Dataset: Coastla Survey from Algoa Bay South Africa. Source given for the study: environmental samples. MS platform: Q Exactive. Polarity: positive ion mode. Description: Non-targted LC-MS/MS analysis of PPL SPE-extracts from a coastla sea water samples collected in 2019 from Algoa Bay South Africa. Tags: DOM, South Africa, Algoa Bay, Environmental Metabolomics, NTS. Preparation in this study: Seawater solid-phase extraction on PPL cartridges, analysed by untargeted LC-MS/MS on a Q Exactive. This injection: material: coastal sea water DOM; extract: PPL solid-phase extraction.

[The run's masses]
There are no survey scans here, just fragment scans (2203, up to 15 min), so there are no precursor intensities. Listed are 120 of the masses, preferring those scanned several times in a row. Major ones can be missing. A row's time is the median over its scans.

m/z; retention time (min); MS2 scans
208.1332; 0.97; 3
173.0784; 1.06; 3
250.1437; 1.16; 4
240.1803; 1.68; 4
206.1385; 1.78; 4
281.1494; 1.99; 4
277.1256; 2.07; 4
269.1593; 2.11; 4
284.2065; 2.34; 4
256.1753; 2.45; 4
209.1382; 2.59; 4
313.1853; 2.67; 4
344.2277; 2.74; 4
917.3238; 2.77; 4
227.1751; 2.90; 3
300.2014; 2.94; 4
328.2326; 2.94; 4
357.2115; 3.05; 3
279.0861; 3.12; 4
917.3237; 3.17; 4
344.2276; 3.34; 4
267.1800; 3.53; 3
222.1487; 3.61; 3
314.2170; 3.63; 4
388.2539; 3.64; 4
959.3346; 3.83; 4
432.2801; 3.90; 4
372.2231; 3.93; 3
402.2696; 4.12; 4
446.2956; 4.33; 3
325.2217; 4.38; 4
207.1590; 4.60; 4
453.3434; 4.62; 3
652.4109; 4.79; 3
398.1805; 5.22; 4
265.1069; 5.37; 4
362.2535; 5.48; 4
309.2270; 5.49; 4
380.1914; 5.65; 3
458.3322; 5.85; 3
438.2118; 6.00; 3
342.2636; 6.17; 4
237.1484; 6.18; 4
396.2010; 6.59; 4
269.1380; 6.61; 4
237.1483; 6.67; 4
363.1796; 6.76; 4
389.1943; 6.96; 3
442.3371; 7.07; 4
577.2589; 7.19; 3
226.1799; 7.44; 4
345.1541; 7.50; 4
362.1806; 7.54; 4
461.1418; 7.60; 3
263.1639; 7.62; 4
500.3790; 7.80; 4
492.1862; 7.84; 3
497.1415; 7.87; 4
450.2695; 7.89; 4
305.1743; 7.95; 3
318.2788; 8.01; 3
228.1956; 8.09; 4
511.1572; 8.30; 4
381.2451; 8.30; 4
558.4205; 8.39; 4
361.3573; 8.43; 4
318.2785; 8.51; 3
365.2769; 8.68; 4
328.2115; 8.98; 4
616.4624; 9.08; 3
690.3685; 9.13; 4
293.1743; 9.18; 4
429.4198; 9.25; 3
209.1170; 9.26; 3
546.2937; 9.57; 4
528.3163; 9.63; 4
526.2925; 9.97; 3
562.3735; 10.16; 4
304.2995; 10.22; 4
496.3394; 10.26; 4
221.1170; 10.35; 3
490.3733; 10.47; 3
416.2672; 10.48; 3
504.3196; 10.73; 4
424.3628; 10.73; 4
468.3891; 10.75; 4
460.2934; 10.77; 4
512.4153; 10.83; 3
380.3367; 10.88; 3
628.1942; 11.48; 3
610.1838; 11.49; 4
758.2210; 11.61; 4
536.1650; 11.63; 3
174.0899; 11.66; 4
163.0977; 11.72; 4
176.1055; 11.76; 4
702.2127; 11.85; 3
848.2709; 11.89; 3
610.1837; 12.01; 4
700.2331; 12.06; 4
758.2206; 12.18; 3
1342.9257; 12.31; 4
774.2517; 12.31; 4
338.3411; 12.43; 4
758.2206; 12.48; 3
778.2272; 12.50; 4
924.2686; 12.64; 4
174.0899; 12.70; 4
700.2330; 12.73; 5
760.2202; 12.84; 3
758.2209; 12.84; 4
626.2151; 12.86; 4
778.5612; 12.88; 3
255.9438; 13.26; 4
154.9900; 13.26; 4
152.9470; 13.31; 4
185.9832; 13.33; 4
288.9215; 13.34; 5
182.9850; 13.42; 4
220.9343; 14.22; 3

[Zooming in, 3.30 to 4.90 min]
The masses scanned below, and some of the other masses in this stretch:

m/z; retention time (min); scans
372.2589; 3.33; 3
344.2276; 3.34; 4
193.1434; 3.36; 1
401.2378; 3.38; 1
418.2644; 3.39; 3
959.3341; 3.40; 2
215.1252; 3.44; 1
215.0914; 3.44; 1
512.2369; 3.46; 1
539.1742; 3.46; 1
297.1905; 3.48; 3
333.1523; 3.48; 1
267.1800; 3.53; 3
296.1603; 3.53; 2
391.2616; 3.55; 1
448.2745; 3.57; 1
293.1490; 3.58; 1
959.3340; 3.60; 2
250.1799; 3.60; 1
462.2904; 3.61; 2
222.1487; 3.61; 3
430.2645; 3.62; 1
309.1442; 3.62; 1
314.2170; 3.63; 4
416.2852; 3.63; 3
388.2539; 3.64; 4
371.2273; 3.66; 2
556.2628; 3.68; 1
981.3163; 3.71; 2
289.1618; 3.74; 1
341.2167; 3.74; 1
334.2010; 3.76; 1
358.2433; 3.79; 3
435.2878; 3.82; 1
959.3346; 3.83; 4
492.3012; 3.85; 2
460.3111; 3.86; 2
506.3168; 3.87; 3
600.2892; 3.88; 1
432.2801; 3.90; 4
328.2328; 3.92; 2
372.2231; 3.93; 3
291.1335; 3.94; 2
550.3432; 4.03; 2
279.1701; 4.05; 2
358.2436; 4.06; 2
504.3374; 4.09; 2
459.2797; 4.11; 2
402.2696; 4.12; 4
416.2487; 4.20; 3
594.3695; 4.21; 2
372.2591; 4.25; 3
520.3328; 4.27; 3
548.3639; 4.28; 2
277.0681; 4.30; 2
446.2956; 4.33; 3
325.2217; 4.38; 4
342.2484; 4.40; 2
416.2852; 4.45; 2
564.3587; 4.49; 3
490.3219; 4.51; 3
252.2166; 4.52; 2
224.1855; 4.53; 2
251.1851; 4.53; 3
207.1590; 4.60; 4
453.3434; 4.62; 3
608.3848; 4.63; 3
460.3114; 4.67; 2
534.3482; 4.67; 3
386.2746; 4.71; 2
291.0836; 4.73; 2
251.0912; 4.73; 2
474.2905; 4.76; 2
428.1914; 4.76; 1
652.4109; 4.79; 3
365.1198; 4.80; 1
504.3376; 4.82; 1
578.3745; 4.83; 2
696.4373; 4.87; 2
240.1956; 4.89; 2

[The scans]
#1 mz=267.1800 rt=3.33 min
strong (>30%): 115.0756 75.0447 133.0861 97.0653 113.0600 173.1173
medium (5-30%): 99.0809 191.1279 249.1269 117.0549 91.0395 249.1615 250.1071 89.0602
Fragments with one fitting formula: 133.0861 C6H13O3+, 99.0809 C6H11O+, 97.0653 C6H9O+, 91.0395 C3H7O3+, 89.0602 C4H9O2+. Commonly read as 133.0861 (polyethylene glycol unit), though other structures fit.

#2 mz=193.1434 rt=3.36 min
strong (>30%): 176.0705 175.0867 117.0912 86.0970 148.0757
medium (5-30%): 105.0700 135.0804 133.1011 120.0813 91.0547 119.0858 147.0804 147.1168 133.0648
Fragments with one fitting formula: 120.0813 C8H10N+, 117.0912 C6H13O2+, 86.0970 C5H12N+. Commonly read as 120.0813 (phenylalanine immonium), 86.0970 (leucine or isoleucine immonium), though other structures fit.

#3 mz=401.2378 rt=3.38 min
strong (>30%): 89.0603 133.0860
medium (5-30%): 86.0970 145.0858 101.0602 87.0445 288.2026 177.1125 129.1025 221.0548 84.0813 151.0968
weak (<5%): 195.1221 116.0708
Fragments with one fitting formula: 145.0858 C7H13O3+, 133.0860 C6H13O3+, 101.0602 C5H9O2+, 89.0603 C4H9O2+, 86.0970 C5H12N+. Commonly read as 133.0860 (polyethylene glycol unit), 89.0603 (polyethylene glycol unit), though other structures fit.

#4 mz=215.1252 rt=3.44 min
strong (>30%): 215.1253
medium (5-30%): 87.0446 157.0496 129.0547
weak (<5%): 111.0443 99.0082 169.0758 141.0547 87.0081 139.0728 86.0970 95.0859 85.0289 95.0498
The ion is C7H15N6O2+. A better scan would help confirm this.

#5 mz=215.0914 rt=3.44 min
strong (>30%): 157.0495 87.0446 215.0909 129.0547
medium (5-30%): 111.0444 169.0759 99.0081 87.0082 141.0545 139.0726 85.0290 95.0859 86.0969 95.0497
Fragment formulas: 157.0495 C7H9O4+, 129.0547 C6H9O3+, 111.0444 C6H7O2+, 87.0446 C4H7O2+. C10H15O5+; most likely C10H14O5 as [M+H]+. No structure assigned. Confidence 0.76.

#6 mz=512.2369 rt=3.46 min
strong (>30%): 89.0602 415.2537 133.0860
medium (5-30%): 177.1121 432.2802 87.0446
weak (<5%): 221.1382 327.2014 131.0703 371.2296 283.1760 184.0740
Assigned product ions: 415.2537 C18H39O10+, 221.1382 C10H21O5+, 177.1121 C8H17O4+, 133.0860 C6H13O3+, 89.0602 C4H9O2+, 87.0446 C4H7O2+. [M+NH4]+ of C18H38O13S, probably O=S(=O)(O)OCCOCCOCCOCCOCCOCCOCCOCCOCCO. Confidence 0.72. Likely class: Organic sulfuric acids and derivatives.
Structure candidates for C18H38O13S [M+NH4]+, most likely first: O=S(=O)(O)OCCOCCOCCOCCOCCOCCOCCOCCOCCO (0.72); other (0.28)

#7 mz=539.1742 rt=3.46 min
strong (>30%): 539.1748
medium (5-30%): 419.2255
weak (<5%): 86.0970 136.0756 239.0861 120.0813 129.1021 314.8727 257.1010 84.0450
Comes out with scan 6, and together they fit one molecule, C18H38O13S, as [M+NH4]+ there and [M+2Na-H]+ here. From this scan alone: Fragments with one fitting formula: 136.0756 C8H10NO+, 129.1021 C6H13N2O+, 120.0813 C8H10N+, 86.0970 C5H12N+, 84.0450 C4H6NO+.

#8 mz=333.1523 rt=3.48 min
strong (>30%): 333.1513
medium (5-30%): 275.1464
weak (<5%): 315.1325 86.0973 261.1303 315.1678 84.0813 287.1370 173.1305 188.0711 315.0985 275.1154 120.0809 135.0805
Fragments with one fitting formula: 120.0809 C8H10N+, 84.0813 C5H10N+.

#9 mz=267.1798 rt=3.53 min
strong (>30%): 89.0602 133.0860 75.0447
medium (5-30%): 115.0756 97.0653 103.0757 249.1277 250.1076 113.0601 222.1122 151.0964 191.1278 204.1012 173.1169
Tentative formulas, best first: C12H27O6+, score 0.79. If right, neutral C12H26O6, [M+H]+. Assuming C12H27O6+: peaks explained: 133.0860 C6H13O3+, 115.0756 C6H11O2+, 89.0602 C4H9O2+, 75.0447 C3H7O2+.

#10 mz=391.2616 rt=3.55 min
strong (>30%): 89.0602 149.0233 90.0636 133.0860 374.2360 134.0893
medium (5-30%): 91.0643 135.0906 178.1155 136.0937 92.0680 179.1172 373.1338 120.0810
Precursor loses NH3 to 374.2360. Fragments with one fitting formula: 149.0233 C8H5O3+, 133.0860 C6H13O3+, 120.0810 C8H10N+, 89.0602 C4H9O2+. Commonly read as 149.0233 (phthalate), 133.0860 (polyethylene glycol unit), 89.0602 (polyethylene glycol unit), though other structures fit.

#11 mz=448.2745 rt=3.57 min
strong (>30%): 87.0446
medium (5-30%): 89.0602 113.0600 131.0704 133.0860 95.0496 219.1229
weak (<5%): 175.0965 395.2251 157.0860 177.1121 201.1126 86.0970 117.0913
Fragment formulas: 131.0704 C6H11O3+, 113.0600 C6H9O2+, 89.0602 C4H9O2+, 87.0446 C4H7O2+. Ion formula probably C18H42NO11+. Confidence 0.66.

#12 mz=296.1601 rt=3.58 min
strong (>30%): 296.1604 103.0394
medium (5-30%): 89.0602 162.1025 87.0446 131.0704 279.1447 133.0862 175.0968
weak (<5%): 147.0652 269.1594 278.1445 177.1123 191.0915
C14H22N3O4+; most likely C14H21N3O4 as [M+H]+. No structure assigned. A better scan would help confirm this. Confidence 0.70.
Structure candidates for C14H21N3O4 [M+H]+, most likely first: Cc1cc2nc(N)n(CC(O)C(O)C(O)CO)c2cc1C (in silico) (0.16); other (0.84)

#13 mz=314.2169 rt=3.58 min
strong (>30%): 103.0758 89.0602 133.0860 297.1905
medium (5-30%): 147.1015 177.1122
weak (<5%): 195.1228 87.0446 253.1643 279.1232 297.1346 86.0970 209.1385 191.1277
Fragments: 297.1905 C13H29O7+, 147.1015 C7H15O3+, 133.0860 C6H13O3+, 103.0758 C5H11O2+, 89.0602 C4H9O2+. [M+NH4]+ of C13H28O7, probably hexaethylene glycol monomethyl ether, COCCOCCOCCOCCOCCOCCO. Confidence 0.80. Likely class: Organooxygen compounds.
Structure candidates for C13H28O7 [M+NH4]+, most likely first: hexaethylene glycol monomethyl ether, COCCOCCOCCOCCOCCOCCO (0.80); other (0.20)

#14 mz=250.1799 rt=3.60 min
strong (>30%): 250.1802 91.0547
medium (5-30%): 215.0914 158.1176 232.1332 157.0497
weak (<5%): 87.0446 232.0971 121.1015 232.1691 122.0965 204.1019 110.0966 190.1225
Assigned ions: 158.1176 C8H16NO2+, 121.1015 C9H13+, 91.0547 C7H7+, 87.0446 C4H7O2+. C15H24NO2+; most likely C15H23NO2 as [M+H]+. No structure assigned. Confidence 0.80.

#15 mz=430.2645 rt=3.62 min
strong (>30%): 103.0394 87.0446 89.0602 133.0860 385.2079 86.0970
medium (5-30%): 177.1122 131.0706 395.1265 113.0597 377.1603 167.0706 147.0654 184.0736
Assigned product ions: 385.2079 C16H33O10+, 177.1122 C8H17O4+, 133.0860 C6H13O3+, 103.0394 C4H7O3+, 89.0602 C4H9O2+, 87.0446 C4H7O2+. Ion formula probably C18H40NO10+. Confidence 0.83.

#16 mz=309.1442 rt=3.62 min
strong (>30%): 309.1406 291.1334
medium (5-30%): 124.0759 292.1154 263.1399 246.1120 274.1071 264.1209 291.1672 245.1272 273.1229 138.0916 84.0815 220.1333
Precursor loses H2O + NH3 to 274.1071, 2 H2O to 273.1229, CH2O2 to 263.1399. Fragments with one fitting formula: 138.0916 C8H12NO+, 124.0759 C7H10NO+, 84.0815 C5H10N+. Commonly read as 84.0815 (lysine or pipecolate immonium), though other structures fit.

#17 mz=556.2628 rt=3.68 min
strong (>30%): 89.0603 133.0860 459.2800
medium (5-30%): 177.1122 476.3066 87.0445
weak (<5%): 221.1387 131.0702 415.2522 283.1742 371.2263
Fragments: 459.2800 C20H43O11+, 177.1122 C8H17O4+, 133.0860 C6H13O3+, 89.0603 C4H9O2+. [M+NH4]+ of C20H42O14S; best candidate, uncertain: O=S(=O)(O)OCCOCCOCCOCCOCCOCCOCCOCCOCCOCCO. Confidence 0.65. Likely class: Organic sulfuric acids and derivatives.
Structure candidates for C20H42O14S [M+NH4]+, most likely first: O=S(=O)(O)OCCOCCOCCOCCOCCOCCOCCOCCOCCOCCO (0.65); other (0.35)

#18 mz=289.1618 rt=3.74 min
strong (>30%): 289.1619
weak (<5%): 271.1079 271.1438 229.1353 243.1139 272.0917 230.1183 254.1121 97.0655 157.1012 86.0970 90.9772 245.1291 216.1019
Ion formula probably C10H21N6O4+. A better scan would help confirm this.

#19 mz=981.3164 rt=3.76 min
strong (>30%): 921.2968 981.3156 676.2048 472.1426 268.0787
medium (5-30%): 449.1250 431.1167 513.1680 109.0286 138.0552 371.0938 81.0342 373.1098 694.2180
Precursor loses C2H4O2 to 921.2968. Fragments with one fitting formula: 138.0552 C7H8NO2+, 109.0286 C6H5O2+.

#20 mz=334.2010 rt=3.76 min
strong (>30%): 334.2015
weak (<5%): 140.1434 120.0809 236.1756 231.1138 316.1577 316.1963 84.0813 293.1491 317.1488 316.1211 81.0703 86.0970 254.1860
Assigned product ions: 140.1434 C9H18N+, 120.0809 C8H10N+, 84.0813 C5H10N+, 81.0703 C6H9+. Ion formula probably C19H28NO4+. Confidence 0.67.

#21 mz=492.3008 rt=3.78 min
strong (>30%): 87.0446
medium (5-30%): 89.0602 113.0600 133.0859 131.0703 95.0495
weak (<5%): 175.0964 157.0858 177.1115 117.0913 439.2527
Fragments: 133.0859 C6H13O3+, 131.0703 C6H11O3+, 113.0600 C6H9O2+, 95.0495 C6H7O+, 89.0602 C4H9O2+, 87.0446 C4H7O2+. Tentatively OCCOCCOCCOCCOCCOOCCOCCOCCOCCOCCO or a related isomer (C20H42O12, [M+NH4]+). Confidence 0.52. Likely class: Organooxygen compounds.
Structure candidates for C20H42O12 [M+NH4]+, most likely first: OCCOCCOCCOCCOCCOOCCOCCOCCOCCOCCO (0.20); other (0.80)

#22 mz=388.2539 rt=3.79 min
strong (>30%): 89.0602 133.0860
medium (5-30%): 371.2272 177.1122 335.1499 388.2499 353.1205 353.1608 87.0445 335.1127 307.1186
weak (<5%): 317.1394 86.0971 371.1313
Peaks explained: 177.1122 C8H17O4+, 133.0860 C6H13O3+, 89.0602 C4H9O2+. [M+NH4]+ of C16H34O9, probably Octaethylene glycol, OCCOCCOCCOCCOCCOCCOCCOCCO. Confidence 0.88. Likely class: Organooxygen compounds.
Structure candidates for C16H34O9 [M+NH4]+, most likely first: Octaethylene glycol, OCCOCCOCCOCCOCCOCCOCCOCCO (0.88); other (0.12)

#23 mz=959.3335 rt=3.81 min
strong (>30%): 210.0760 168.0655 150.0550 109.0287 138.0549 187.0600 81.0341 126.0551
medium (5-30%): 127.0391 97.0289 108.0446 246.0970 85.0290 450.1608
Fragments with one fitting formula: 168.0655 C8H10NO3+, 150.0550 C8H8NO2+, 138.0549 C7H8NO2+, 109.0287 C6H5O2+, 81.0341 C5H5O+.

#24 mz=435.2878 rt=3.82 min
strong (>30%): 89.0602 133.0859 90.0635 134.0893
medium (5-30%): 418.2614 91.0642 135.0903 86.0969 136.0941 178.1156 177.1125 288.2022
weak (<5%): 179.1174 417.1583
Fragments with one fitting formula: 133.0859 C6H13O3+, 89.0602 C4H9O2+, 86.0969 C5H12N+. Commonly read as 133.0859 (polyethylene glycol unit), 89.0602 (polyethylene glycol unit), though other structures fit.

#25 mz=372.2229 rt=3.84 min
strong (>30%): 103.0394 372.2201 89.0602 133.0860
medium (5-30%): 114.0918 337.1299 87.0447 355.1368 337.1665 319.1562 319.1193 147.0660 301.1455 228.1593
Tentative formulas, best first: C15H34NO9+, score 0.52. Assuming C15H34NO9+: assigned product ions: 133.0860 C6H13O3+, 103.0394 C4H7O3+, 89.0602 C4H9O2+, 87.0447 C4H7O2+.

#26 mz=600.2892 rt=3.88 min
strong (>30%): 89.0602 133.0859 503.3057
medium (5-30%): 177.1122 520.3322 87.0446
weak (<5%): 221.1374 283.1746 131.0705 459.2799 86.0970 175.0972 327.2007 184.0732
Peaks explained: 177.1122 C8H17O4+, 133.0859 C6H13O3+, 89.0602 C4H9O2+, 87.0446 C4H7O2+. [M+NH4]+ of C22H46O15S; best candidate, uncertain: O=S(=O)(O)OCCOCCOCCOCCOCCOCCOCCOCCOCCOCCOCCO. Confidence 0.67.
Structure candidates for C22H46O15S [M+NH4]+, most likely first: O=S(=O)(O)OCCOCCOCCOCCOCCOCCOCCOCCOCCOCCOCCO (0.67); other (0.33)

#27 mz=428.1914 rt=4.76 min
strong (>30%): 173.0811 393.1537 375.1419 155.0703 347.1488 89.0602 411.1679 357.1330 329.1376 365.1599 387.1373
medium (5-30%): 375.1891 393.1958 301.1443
Fragments: 365.1599 C19H25O7+, 357.1330 C20H21O6+, 347.1488 C19H23O6+, 173.0811 C8H13O4+, 155.0703 C8H11O3+, 89.0602 C4H9O2+. Ion formula probably C20H30NO9+. Confidence 0.87.

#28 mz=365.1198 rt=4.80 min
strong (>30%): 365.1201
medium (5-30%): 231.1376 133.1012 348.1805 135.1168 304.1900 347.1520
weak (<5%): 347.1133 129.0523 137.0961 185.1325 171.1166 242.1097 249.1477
Fragment formulas: 135.1168 C10H15+, 133.1012 C10H13+, 129.0523 C4H10NaO3+. Ion formula probably C16H22NaO8+. Confidence 0.59.

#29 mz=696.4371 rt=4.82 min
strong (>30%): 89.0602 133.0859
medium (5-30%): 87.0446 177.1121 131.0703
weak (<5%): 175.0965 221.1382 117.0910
Fragment formulas: 133.0859 C6H13O3+, 89.0602 C4H9O2+, 87.0446 C4H7O2+. [M+NH4]+ of C30H62O16, probably HO-PEG15-OH, OCCOCCOCCOCCOCCOCCOCCOCCOCCOCCOCCOCCOCCOCCOCCO. Confidence 0.89. Likely class: Organooxygen compounds.
Structure candidates for C30H62O16 [M+NH4]+, most likely first: HO-PEG15-OH, OCCOCCOCCOCCOCCOCCOCCOCCOCCOCCOCCOCCOCCOCCOCCO (0.89); other (0.11)

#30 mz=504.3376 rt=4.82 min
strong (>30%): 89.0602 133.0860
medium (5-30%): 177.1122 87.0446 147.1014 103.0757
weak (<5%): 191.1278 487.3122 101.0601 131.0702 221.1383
Fragments: 177.1122 C8H17O4+, 133.0860 C6H13O3+, 89.0602 C4H9O2+. Tentatively OCCOCCOCCOCCOCCCCOCCOCCOCCOCCOCCO or a related isomer (C22H46O11, [M+NH4]+). Confidence 0.52. Likely class: Organooxygen compounds.

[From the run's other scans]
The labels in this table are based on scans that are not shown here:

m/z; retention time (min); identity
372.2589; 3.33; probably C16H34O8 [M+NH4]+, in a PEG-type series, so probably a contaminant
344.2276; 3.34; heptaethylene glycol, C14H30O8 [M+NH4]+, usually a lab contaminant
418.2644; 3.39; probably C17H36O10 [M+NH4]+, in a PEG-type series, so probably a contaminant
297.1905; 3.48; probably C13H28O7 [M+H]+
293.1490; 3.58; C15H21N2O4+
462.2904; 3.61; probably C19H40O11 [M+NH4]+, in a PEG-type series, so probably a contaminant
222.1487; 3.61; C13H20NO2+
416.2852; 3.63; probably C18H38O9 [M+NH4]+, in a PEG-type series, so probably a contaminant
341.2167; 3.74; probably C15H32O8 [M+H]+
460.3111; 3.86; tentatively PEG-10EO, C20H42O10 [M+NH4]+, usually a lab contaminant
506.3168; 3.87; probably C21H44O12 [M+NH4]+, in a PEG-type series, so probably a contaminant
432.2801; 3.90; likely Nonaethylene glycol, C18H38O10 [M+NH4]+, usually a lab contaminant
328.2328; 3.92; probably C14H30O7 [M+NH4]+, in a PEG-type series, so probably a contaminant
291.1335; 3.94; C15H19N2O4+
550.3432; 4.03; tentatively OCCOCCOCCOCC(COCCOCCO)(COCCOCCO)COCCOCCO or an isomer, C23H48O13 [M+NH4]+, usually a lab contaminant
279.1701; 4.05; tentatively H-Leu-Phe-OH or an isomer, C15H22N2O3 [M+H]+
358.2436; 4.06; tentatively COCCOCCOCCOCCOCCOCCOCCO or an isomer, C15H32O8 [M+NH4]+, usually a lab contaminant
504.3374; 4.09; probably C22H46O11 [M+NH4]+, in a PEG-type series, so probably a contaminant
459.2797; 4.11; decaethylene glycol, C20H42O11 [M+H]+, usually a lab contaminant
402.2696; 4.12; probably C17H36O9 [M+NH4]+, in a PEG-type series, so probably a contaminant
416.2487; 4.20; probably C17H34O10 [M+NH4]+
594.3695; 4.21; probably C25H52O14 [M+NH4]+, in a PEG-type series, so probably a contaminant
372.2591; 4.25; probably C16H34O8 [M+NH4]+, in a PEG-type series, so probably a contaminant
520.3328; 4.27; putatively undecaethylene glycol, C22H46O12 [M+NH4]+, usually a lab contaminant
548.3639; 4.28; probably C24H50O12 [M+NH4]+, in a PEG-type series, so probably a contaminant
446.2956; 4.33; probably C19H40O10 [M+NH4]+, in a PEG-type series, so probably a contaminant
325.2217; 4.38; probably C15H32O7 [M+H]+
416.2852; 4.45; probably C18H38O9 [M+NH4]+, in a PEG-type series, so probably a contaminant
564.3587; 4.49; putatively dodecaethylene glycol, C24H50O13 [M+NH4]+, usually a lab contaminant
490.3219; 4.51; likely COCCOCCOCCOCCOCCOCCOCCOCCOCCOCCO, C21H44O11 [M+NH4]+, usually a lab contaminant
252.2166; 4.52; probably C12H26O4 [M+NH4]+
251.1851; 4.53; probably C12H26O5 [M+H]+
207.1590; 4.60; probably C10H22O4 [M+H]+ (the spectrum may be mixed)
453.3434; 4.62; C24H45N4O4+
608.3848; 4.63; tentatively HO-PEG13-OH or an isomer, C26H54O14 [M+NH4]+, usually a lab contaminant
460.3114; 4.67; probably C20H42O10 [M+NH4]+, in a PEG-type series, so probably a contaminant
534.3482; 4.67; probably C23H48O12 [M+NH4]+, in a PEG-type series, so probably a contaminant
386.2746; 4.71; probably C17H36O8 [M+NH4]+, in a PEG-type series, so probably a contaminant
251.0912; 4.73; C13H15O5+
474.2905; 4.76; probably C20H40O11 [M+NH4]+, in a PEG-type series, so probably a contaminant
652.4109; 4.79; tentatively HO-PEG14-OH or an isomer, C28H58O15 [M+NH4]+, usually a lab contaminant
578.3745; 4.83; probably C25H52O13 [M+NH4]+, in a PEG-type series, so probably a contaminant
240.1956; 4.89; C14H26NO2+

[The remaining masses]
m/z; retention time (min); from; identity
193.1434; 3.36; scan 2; unknown
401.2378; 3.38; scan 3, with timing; probably [M+H]+ of the molecule that gives 418.2644 (C17H36O10), in a PEG-type series, so probably a contaminant
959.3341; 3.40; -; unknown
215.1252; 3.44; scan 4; probably C7H15N6O2+
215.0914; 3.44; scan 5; probably C10H14O5 [M+H]+
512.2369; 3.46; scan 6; likely O=S(=O)(O)OCCOCCOCCOCCOCCOCCOCCOCCOCCO, C18H38O13S [M+NH4]+, usually a lab contaminant
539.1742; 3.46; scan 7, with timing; probably [M+2Na-H]+ of the molecule that gives 512.2369 (likely O=S(=O)(O)OCCOCCOCCOCCOCCOCCOCCOCCOCCO), usually a lab contaminant
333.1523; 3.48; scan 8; unknown
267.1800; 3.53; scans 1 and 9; unknown
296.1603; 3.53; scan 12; probably C14H21N3O4 [M+H]+
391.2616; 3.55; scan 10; unknown
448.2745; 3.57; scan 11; tentatively C18H42NO11+, in a PEG-type series, so probably a contaminant
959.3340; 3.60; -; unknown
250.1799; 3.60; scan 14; probably C15H23NO2 [M+H]+
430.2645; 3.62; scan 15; tentatively C18H40NO10+
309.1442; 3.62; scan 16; unknown
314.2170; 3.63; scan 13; likely hexaethylene glycol monomethyl ether, C13H28O7 [M+NH4]+, usually a lab contaminant
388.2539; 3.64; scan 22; likely Octaethylene glycol, C16H34O9 [M+NH4]+, usually a lab contaminant
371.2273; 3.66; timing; probably [M+H]+ of the molecule that gives 388.2539 (likely Octaethylene glycol), usually a lab contaminant
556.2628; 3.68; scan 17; tentatively O=S(=O)(O)OCCOCCOCCOCCOCCOCCOCCOCCOCCOCCO, C20H42O14S [M+NH4]+, usually a lab contaminant
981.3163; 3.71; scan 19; unknown
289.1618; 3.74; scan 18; tentatively C10H21N6O4+
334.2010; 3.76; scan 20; tentatively C19H28NO4+
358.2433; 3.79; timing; probably [M+NH4]+ of the molecule that gives 341.2167 (C15H32O8)
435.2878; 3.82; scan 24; unknown
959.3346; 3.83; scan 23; unknown
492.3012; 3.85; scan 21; tentatively OCCOCCOCCOCCOCCOOCCOCCOCCOCCOCCO or an isomer, C20H42O12 [M+NH4]+, usually a lab contaminant
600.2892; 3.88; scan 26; tentatively O=S(=O)(O)OCCOCCOCCOCCOCCOCCOCCOCCOCCOCCOCCO, C22H46O15S [M+NH4]+, usually a lab contaminant
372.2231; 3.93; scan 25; unknown
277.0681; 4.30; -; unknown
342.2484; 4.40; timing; probably [M+NH4]+ of the molecule that gives 325.2217 (C15H32O7)
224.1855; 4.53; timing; probably [M+NH4]+ of the molecule that gives 207.1590 (C10H22O4)
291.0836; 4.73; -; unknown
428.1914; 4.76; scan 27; tentatively C20H30NO9+
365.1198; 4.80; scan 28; tentatively C16H22NaO8+
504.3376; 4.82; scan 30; tentatively OCCOCCOCCOCCOCCCCOCCOCCOCCOCCOCCO or an isomer, C22H46O11 [M+NH4]+, usually a lab contaminant
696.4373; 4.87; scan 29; likely HO-PEG15-OH, C30H62O16 [M+NH4]+, usually a lab contaminant

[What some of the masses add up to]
- At 3.39 min, 2 masses probably come from one molecule, C17H36O10, in a PEG-type series, so probably a contaminant: 418.2644 [M+NH4]+ and 401.2378 [M+H]+.
- At 3.46 min, 2 masses probably come from one molecule, likely O=S(=O)(O)OCCOCCOCCOCCOCCOCCOCCOCCOCCO (C18H38O13S), usually a lab contaminant: 512.2369 [M+NH4]+ and 539.1742 [M+2Na-H]+.
- At 3.64 min, 2 masses probably come from one molecule, likely Octaethylene glycol (C16H34O9), usually a lab contaminant: 388.2539 [M+NH4]+ and 371.2273 [M+H]+.
- At 3.74 min, 2 masses probably come from one molecule, C15H32O8: 341.2167 [M+H]+ and 358.2433 [M+NH4]+.
- At 4.38 min, 2 masses probably come from one molecule, C15H32O7: 325.2217 [M+H]+ and 342.2484 [M+NH4]+.
- At 4.60 min, 2 masses probably come from one molecule, C10H22O4: 207.1590 [M+H]+ and 224.1855 [M+NH4]+.